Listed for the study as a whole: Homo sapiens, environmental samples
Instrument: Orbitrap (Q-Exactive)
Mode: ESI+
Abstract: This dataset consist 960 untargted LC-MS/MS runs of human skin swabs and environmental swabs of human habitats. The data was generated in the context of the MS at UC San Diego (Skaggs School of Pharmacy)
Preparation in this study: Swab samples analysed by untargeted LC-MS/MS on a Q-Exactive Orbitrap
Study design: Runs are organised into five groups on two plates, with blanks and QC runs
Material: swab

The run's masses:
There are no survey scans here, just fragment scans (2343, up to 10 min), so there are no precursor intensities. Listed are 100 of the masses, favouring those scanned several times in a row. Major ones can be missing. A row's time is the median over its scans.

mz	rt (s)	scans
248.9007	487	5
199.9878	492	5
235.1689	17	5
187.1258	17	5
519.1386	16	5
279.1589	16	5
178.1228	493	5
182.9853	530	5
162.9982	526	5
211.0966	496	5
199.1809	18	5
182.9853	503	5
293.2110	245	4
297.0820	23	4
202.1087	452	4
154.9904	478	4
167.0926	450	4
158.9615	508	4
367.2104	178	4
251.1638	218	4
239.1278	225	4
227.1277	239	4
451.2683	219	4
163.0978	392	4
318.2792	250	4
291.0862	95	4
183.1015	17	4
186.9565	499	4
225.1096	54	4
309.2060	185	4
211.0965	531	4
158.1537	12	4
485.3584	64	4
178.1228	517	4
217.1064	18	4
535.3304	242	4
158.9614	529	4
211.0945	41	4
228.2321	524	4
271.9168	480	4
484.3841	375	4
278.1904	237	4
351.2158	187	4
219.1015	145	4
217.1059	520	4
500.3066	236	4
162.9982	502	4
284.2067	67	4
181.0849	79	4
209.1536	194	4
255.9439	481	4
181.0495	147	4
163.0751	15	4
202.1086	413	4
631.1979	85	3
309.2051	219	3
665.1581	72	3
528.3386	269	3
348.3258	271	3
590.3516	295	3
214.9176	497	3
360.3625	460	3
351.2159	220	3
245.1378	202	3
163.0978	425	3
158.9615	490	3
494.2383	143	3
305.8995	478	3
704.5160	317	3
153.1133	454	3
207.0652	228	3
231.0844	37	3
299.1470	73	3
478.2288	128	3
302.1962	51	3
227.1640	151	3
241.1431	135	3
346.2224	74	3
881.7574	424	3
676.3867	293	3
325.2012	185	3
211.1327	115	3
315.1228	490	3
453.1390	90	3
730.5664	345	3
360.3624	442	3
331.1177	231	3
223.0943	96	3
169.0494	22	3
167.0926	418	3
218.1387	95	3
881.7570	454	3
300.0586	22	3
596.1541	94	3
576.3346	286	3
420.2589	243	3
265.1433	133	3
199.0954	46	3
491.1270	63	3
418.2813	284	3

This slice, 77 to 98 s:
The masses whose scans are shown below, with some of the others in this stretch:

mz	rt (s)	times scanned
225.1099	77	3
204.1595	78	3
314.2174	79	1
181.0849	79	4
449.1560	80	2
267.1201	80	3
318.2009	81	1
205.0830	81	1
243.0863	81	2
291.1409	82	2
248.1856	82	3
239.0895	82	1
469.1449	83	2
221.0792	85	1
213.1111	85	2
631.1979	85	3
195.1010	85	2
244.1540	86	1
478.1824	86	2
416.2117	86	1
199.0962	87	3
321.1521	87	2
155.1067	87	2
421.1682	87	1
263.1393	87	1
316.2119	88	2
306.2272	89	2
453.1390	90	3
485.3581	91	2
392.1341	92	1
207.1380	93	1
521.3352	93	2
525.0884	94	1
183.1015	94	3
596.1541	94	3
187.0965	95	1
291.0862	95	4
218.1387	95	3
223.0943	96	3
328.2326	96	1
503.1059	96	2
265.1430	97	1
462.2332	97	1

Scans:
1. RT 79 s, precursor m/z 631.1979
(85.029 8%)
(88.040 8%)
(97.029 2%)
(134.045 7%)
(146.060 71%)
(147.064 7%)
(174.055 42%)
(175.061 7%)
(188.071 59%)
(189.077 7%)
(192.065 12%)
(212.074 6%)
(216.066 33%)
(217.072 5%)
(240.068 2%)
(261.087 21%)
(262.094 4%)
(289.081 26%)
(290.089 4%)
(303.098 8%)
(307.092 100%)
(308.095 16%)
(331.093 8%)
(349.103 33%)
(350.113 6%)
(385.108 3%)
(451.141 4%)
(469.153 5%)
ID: Ion C26H35N2O16+, likely [M+H]+ of C26H34N2O16; structure open. (p = 0.98).
Peak assignments: 85.029: C4H5O2+ | 88.040: C3H6NO2+ | 134.045: C4H8NO4+ | 146.060: C9H8NO+ | 174.055: C10H8NO2+ | 188.071: C11H10NO2+ | 192.065: C10H10NO3+ | 216.066: C12H10NO3+ | 261.087: C13H13N2O4+ | 289.081: C14H13N2O5+ | 303.098: C15H15N2O5+ | 307.092: C14H15N2O6+ | 331.093: C16H15N2O6+ | 349.103: C16H17N2O7+ | 451.141: C13H27N2O15+ (C13H8O lost)
Candidates for C26H34N2O16 [M+H]+, with the chance of each: O=C(O)CC(NC(=O)CC1C(=O)N(C2OC(CO)C(OC3OC(CO)C(O)C(O)C3O)C(O)C2O)c2ccccc21)C(=O)O: 0.10 | O=C(O)CC(NC(=O)Cc1cn(C2OC(CO)C(O)C(O)C2OC2OC(CO)C(O)C(O)C2O)c2cccc(O)c12)C(=O)O (in silico): 0.03 | something else: 0.87

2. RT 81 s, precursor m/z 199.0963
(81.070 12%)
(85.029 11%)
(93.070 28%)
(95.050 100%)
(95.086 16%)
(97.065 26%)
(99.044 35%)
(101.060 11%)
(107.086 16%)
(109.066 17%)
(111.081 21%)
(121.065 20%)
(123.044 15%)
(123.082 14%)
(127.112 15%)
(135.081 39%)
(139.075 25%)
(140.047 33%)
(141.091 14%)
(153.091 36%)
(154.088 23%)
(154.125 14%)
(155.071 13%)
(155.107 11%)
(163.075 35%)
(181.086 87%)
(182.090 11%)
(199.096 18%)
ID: The ion is C10H15O4+. (p = 1.00).
Peak assignments: 81.070: C6H9+ (C4H6O4 lost) | 85.029: C4H5O2+ (C6H10O2 lost) | 93.070: C7H9+ (C3H6O4 lost) | 95.050: C6H7O+ (C4H8O3 lost) | 95.086: C7H11+ (C3H4O4 lost) | 97.065: C6H9O+ (C4H6O3 lost) | 99.044: C5H7O2+ (C5H8O2 lost) | 101.060: C5H9O2+ (C5H6O2 lost) | 107.086: C8H11+ (C2H4O4 lost) | 111.081: C7H11O+ (C3H4O3 lost) | 121.065: C8H9O+ (C2H6O3 lost) | 123.044: C7H7O2+ (C3H8O2 lost) | 127.112: C8H15O+ (C2O3 lost) | 135.081: C9H11O+ (CH2O2 + H2O lost) | 139.075: C8H11O2+ (C2H4O2 lost) | 140.047: C7H8O3+• | 141.091: C8H13O2+ (C2H2O2 lost) | 153.091: C9H13O2+ (CH2O2 lost) | 155.071: C8H11O3+ (C2H4O lost) | 155.107: C9H15O2+ (CO2 lost) | 163.075: C10H11O2+ (2 H2O lost) | 181.086: C10H13O3+ (H2O lost) | 199.096: C10H15O4+ precursor

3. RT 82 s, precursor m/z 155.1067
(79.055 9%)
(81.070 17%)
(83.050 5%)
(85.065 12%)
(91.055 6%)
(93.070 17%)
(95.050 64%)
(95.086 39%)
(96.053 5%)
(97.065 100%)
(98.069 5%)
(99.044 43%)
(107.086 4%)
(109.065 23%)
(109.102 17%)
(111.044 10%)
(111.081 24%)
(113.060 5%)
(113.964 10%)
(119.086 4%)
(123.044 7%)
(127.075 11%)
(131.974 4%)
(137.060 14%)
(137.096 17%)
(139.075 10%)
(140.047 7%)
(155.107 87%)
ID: The ion is C9H15O2+. (p = 1.00).
Peak assignments: 79.055: C6H7+ (C3H8O2 lost) | 81.070: C6H9+ (C3H6O2 lost) | 83.050: C5H7O+ (C4H8O lost) | 85.065: C5H9O+ (C4H6O lost) | 91.055: C7H7+ | 93.070: C7H9+ (C2H6O2 lost) | 95.050: C6H7O+ (C3H8O lost) | 95.086: C7H11+ (C2H4O2 lost) | 97.065: C6H9O+ (C3H6O lost) | 99.044: C5H7O2+ (C4H8 lost) | 107.086: C8H11+ (CH4O2 lost) | 109.065: C7H9O+ (C2H6O lost) | 109.102: C8H13+ (CH2O2 lost) | 111.044: C6H7O2+ (C3H8 lost) | 111.081: C7H11O+ (C2H4O lost) | 113.060: C6H9O2+ (C3H6 lost) | 127.075: C7H11O2+ (C2H4 lost) | 137.096: C9H13O+ (H2O lost) | 139.075: C8H11O2+ (CH4 lost) | 155.107: C9H15O2+ precursor

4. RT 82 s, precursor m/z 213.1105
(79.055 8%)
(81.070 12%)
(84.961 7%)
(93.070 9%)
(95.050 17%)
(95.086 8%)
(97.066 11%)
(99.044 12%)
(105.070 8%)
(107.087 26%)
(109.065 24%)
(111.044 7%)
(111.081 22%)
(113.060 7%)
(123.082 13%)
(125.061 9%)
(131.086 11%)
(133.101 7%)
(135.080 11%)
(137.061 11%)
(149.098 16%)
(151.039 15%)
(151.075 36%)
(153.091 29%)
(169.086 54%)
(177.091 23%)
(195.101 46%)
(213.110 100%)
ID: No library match. No formula scored well. Losses from the precursor: H2O to 195.101. Small ions: 135.080 C9H11O+, 133.101 C10H13+, 113.060 C6H9O2+, 111.081 C7H11O+, 111.044 C6H7O2+, 109.065 C7H9O+, 105.070 C8H9+.

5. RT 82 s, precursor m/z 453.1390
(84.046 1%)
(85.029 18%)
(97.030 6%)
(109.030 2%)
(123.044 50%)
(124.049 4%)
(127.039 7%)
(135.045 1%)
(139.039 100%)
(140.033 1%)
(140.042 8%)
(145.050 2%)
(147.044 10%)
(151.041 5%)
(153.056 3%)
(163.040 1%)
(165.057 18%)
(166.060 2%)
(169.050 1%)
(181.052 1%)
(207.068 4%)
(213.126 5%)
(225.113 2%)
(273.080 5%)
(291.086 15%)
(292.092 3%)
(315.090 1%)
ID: Ion C21H25O11+, likely [M+H]+ of C21H24O11; structure open. (p = 0.99). Class: Flavonoids.
Peak assignments: 85.029: C4H5O2+ | 123.044: C7H7O2+ | 127.039: C6H7O3+ | 139.039: C7H7O3+ | 147.044: C9H7O2+ | 291.086: C15H15O6+ (C6H10O5 lost)
Candidates for C21H24O11 [M+H]+, with the chance of each: Catechin 7-O-glucopyranoside, OCC1OC(Oc2cc(O)c3c(c2)OC(c2ccc(O)c(O)c2)C(O)C3)C(O)C(O)C1O: 0.50 | Catechin-5-O-glucoside, OCC1OC(Oc2cc(O)cc3c2CC(O)C(c2ccc(O)c(O)c2)O3)C(O)C(O)C1O: 0.17 | Catechin 4'-O-glucopyranoside, OCC1OC(Oc2ccc(C3Oc4cc(O)cc(O)c4CC3O)cc2O)C(O)C(O)C1O: 0.07 | Catechin 3'-glucoside, OCC1OC(Oc2cc(C3Oc4cc(O)cc(O)c4CC3O)ccc2O)C(O)C(O)C1O: 0.05 | something else: 0.21

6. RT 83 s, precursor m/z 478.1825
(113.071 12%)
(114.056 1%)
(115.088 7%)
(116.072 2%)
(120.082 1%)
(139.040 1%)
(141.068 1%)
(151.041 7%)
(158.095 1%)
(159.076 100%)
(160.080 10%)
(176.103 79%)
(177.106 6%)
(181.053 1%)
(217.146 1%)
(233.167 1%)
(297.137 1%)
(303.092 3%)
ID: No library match. No formula scored well. Small ions: 159.076 C6H11N2O3+, 113.071 C5H9N2O+.

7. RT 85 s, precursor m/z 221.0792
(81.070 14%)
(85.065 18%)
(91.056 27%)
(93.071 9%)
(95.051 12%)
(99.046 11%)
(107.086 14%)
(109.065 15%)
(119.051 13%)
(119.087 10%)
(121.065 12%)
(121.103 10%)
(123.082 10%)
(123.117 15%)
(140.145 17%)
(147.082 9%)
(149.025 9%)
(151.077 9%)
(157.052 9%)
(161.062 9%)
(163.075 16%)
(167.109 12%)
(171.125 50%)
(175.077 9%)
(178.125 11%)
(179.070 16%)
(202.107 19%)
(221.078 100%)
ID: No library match. No formula scored well. Losses from the precursor: C2H2O to 179.070. Small ions: 121.065 C8H9O+, 109.065 C7H9O+, 107.086 C8H11+, 85.065 C5H9O+, 81.070 C6H9+.

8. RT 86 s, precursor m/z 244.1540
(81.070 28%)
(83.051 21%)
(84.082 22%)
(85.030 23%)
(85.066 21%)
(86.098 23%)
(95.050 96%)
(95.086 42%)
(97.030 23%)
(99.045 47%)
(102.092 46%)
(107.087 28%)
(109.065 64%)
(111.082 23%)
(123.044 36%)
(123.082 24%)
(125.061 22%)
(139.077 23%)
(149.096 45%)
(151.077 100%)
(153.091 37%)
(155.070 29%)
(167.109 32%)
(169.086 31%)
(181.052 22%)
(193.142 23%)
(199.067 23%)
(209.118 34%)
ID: The ion is C12H22NO4+.

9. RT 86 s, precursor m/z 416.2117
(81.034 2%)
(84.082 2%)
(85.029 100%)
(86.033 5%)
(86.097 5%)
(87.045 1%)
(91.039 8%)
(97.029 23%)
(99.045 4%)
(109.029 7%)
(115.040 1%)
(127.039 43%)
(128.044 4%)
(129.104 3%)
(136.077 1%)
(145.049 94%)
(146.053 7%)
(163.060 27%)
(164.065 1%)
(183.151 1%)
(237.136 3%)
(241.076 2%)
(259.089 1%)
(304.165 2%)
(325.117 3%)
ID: Tentatively CCCCOC1OC(CO)C(OC2OC(CO)C(O)C(O)C2O)C(O)C1O or a related isomer (C16H30O11, [M+NH4]+). (p = 0.52).
Peak assignments: 85.029: C4H5O2+ | 91.039: C3H7O3+ | 97.029: C5H5O2+ | 109.029: C6H5O2+ | 127.039: C6H7O3+ | 145.049: C6H9O4+ | 163.060: C6H11O5+
Candidates for C16H30O11 [M+NH4]+, with the chance of each: CCCCOC1OC(CO)C(OC2OC(CO)C(O)C(O)C2O)C(O)C1O: 0.34 | something else: 0.66

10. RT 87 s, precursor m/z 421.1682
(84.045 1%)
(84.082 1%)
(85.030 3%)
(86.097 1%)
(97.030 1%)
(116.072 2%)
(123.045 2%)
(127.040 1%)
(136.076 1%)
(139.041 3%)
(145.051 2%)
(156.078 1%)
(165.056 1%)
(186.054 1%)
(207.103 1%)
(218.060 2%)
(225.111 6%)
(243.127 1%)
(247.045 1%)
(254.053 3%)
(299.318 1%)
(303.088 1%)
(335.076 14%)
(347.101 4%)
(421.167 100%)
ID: Elutes with scan 9, and together they fit one molecule, C16H30O11, as [M+NH4]+ there and [M+Na]+ here. So this ion is probably C16H30NaO11+.

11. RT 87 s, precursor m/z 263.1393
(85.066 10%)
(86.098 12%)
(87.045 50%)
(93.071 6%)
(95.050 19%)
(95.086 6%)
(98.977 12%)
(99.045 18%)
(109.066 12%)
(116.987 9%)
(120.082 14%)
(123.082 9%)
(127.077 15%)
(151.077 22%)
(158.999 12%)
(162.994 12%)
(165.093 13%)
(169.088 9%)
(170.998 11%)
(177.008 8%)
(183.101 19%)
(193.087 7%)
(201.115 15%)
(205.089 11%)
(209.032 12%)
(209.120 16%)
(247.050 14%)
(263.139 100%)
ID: Best ion formula, uncertain: C14H19N2O3+. This scan alone may not settle the call.

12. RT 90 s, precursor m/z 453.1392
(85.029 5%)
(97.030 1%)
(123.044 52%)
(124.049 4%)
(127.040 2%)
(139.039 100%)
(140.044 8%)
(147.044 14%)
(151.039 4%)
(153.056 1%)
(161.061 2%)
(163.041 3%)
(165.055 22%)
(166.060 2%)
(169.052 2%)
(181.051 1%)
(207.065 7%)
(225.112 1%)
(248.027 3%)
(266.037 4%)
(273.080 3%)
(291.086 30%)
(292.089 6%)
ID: Tentatively Catechin 7-O-glucopyranoside, OCC1OC(Oc2cc(O)c3c(c2)OC(c2ccc(O)c(O)c2)C(O)C3)C(O)C(O)C1O or a related isomer (C21H24O11, [M+H]+). (p = 0.50). Class: Flavonoids.
Peak assignments: 85.029: C4H5O2+ | 123.044: C7H7O2+ | 139.039: C7H7O3+ | 147.044: C9H7O2+ | 151.039: C8H7O3+ | 165.055: C9H9O3+ | 207.065: C11H11O4+ | 291.086: C15H15O6+ (C6H10O5 lost)

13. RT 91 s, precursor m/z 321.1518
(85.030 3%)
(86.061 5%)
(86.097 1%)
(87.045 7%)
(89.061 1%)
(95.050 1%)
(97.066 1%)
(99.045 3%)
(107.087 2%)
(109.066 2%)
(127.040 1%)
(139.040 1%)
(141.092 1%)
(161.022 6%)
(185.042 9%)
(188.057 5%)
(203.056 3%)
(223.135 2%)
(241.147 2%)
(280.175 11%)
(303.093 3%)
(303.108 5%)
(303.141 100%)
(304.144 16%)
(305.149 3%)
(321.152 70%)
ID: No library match. No formula scored well. Losses from the precursor: H2O to 303.141. Small ions: 87.045 C4H7O2+.

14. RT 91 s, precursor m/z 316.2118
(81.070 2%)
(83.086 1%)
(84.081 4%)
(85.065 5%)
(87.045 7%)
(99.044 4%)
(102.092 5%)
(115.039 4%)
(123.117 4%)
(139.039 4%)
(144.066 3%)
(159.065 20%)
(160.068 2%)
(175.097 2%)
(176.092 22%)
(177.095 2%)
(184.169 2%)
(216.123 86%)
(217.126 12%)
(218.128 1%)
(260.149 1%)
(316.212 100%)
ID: Tentatively COC(=O)CCC(=O)OCCN1C(C)(C)CC(O)CC1(C)C (C16H29NO5, [M+H]+). (p = 0.65).
Peak assignments: 84.081: C5H10N+ | 85.065: C5H9O+ | 87.045: C4H7O2+ | 99.044: C5H7O2+ | 102.092: C5H12NO+ | 115.039: C5H7O3+ | 123.117: C9H15+ (C7H15NO5 lost) | 139.039: C7H7O3+ | 159.065: C7H11O4+ (C9H19NO lost) | 176.092: C7H14NO4+ (C9H16O lost) | 216.123: C10H18NO4+ (C6H12O lost) | 316.212: C16H30NO5+ precursor
Candidates for C16H29NO5 [M+H]+, with the chance of each: COC(=O)CCC(=O)OCCN1C(C)(C)CC(O)CC1(C)C: 0.65 | C=C(CC(=O)OC)OOCCN1C(C)(C)CC(O)CC1(C)C: 0.06 | COC(=O)CCC(=O)OCCN1C(C)(C)CCC(O)C1(C)C: 0.03 | something else: 0.26

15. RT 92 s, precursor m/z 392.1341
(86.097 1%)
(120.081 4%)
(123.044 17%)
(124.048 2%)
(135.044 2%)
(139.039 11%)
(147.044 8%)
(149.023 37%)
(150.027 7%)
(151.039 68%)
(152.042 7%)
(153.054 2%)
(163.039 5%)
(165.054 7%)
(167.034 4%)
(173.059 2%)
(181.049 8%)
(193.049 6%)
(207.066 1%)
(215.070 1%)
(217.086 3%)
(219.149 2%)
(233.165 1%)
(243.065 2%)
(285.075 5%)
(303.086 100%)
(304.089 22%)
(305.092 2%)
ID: Ion C19H22NO8+, likely [M+NH4]+ of C19H18O8; structure open. (p = 0.89).
Peak assignments: 123.044: C7H7O2+ | 139.039: C7H7O3+ | 147.044: C9H7O2+ | 149.023: C8H5O3+ | 151.039: C8H7O3+ | 163.039: C9H7O3+ | 165.054: C9H9O3+ | 167.034: C8H7O4+ | 181.049: C9H9O4+ | 193.049: C10H9O4+ (C9H13NO4 lost) | 285.075: C16H13O5+ (C3H9NO3 lost) | 303.086: C16H15O6+ (C3H7NO2 lost)

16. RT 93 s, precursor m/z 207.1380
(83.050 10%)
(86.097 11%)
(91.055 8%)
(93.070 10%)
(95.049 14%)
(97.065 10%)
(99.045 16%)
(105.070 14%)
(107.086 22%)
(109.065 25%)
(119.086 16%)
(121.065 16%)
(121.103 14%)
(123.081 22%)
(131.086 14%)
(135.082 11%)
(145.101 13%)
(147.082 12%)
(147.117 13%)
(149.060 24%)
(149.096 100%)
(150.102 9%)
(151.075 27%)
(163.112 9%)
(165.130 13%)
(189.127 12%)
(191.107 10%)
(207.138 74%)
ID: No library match. No formula scored well. Losses from the precursor: H2O to 189.127, C4H8 to 151.075, C2H4O2 to 147.117. Small ions: 149.096 C10H13O+, 147.117 C11H15+, 145.101 C11H13+, 131.086 C10H11+, 123.081 C8H11O+, 121.065 C8H9O+, 119.086 C9H11+, 109.065 C7H9O+, 107.086 C8H11+, 105.070 C8H9+, 99.045 C5H7O2+, 97.065 C6H9O+, 95.049 C6H7O+, 93.070 C7H9+, 91.055 C7H7+, 86.097 C5H12N+, 83.050 C5H7O+.

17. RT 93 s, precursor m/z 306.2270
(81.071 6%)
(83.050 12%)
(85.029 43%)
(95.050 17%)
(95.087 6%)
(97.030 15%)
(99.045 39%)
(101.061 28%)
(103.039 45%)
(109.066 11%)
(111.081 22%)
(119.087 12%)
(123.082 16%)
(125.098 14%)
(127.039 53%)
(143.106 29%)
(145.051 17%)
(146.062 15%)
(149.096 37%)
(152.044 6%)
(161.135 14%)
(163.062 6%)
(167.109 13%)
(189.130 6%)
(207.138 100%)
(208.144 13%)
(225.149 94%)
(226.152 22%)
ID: Best ion formula, uncertain: C15H32NO5+. The call may need more than this one scan. (p = 0.59).
Peak assignments: 85.029: C4H5O2+ | 99.045: C5H7O2+ | 103.039: C4H7O3+ | 111.081: C7H11O+ | 119.087: C9H11+ | 127.039: C6H7O3+ | 143.106: C8H15O2+ (C7H17NO3 lost) | 149.096: C10H13O+ | 207.138: C13H19O2+ | 225.149: C13H21O3+

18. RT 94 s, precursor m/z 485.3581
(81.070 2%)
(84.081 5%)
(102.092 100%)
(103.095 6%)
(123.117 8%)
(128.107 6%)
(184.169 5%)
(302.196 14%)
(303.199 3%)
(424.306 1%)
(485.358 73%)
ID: Likely CC1(C)CC(OC(=O)CCC(=O)OC2CC(C)(C)N(CCO)C(C)(C)C2)CC(C)(C)N1CCO (C26H48N2O6, [M+H]+). (p = 0.72). Class: Piperidines.
Peak assignments: 84.081: C5H10N+ tetrahydropyridinium (piperidine type) | 102.092: C5H12NO+ | 123.117: C9H15+ | 128.107: C7H14NO+ | 184.169: C11H22NO+ | 302.196: C15H28NO5+ (C11H21NO lost) | 485.358: C26H49N2O6+ precursor
Candidates for C26H48N2O6 [M+H]+, with the chance of each: CC1(C)CC(OC(=O)CCC(=O)OC2CC(C)(C)N(CCO)C(C)(C)C2)CC(C)(C)N1CCO: 0.72 | CCON1C(C)(C)CC(OC(=O)CCC(=O)OC2CC(C)(C)N(OCC)C(C)(C)C2)CC1(C)C: 0.04 | something else: 0.24

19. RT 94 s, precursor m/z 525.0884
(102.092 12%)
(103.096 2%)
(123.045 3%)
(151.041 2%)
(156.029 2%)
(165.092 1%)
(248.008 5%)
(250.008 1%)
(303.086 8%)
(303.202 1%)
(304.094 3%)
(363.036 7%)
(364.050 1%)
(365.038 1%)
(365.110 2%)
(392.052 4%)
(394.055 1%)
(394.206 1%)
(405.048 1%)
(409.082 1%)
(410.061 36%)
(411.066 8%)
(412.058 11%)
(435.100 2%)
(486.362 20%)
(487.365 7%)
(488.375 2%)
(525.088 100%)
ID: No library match. No formula scored well. Losses from the precursor: C6H10O5 to 363.036. Small ions: 102.092 C5H12NO+.

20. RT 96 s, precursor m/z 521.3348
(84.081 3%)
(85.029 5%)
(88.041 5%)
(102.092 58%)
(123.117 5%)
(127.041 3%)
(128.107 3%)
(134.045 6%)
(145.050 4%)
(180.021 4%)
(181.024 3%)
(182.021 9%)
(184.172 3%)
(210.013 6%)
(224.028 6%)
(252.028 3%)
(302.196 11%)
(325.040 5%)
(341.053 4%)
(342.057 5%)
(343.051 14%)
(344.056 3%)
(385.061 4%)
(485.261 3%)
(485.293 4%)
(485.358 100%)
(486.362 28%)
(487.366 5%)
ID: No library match. No formula scored well. Losses from the precursor: HCl to 485.358. Small ions: 102.092 C5H12NO+.

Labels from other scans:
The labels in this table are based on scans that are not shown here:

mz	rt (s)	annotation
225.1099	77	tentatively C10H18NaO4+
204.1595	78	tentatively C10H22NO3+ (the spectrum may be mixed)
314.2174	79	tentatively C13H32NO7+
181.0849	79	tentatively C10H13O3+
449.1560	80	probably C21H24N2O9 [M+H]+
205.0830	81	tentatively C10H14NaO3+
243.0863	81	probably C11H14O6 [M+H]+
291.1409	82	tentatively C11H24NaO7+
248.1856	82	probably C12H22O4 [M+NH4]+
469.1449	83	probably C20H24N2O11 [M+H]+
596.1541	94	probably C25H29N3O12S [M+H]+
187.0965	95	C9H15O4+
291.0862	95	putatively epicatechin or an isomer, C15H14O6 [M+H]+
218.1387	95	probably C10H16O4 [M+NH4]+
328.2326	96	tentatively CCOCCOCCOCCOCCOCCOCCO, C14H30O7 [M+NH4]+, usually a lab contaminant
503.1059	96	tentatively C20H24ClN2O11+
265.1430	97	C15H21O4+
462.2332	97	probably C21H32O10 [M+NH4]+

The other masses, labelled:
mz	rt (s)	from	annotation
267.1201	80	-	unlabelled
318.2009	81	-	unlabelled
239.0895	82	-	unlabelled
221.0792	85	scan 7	unlabelled
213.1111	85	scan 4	unlabelled
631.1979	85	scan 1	probably C26H34N2O16 [M+H]+
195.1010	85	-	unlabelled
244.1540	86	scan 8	probably C12H22NO4+
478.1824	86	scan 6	unlabelled
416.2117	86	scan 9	tentatively CCCCOC1OC(CO)C(OC2OC(CO)C(O)C(O)C2O)C(O)C1O or an isomer, C16H30O11 [M+NH4]+
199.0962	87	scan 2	C10H15O4+
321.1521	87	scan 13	unlabelled
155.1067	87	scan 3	C9H15O2+
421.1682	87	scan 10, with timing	probably [M+Na]+ of the molecule that gives 416.2117 (tentatively CCCCOC1OC(CO)C(OC2OC(CO)C(O)C(O)C2O)C(O)C1O or an isomer)
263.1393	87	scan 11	tentatively C14H19N2O3+
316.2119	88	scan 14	tentatively COC(=O)CCC(=O)OCCN1C(C)(C)CC(O)CC1(C)C, C16H29NO5 [M+H]+, usually a lab contaminant
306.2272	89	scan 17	tentatively C15H32NO5+
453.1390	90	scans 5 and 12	tentatively Catechin 7-O-glucopyranoside or an isomer, C21H24O11 [M+H]+
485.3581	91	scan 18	likely CC1(C)CC(OC(=O)CCC(=O)OC2CC(C)(C)N(CCO)C(C)(C)C2)CC(C)(C)N1CCO, C26H48N2O6 [M+H]+, usually a lab contaminant
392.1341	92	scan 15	probably C19H18O8 [M+NH4]+
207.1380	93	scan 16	unlabelled
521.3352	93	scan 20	unlabelled
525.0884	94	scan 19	unlabelled
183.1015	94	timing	probably [M+H-H2O]+ of the molecule that gives 218.1387 (C10H16O4)
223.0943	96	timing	probably [M+Na]+ of the molecule that gives 218.1387 (C10H16O4)

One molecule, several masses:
- At 86 s, 2 masses probably come from one molecule, tentatively CCCCOC1OC(CO)C(OC2OC(CO)C(O)C(O)C2O)C(O)C1O or an isomer (C16H30O11): 416.2117 [M+NH4]+ and 421.1682 [M+Na]+.
- At 95 s, 3 masses probably come from one molecule, C10H16O4: 218.1387 [M+NH4]+, 223.0943 [M+Na]+ and 183.1015 [M+H-H2O]+.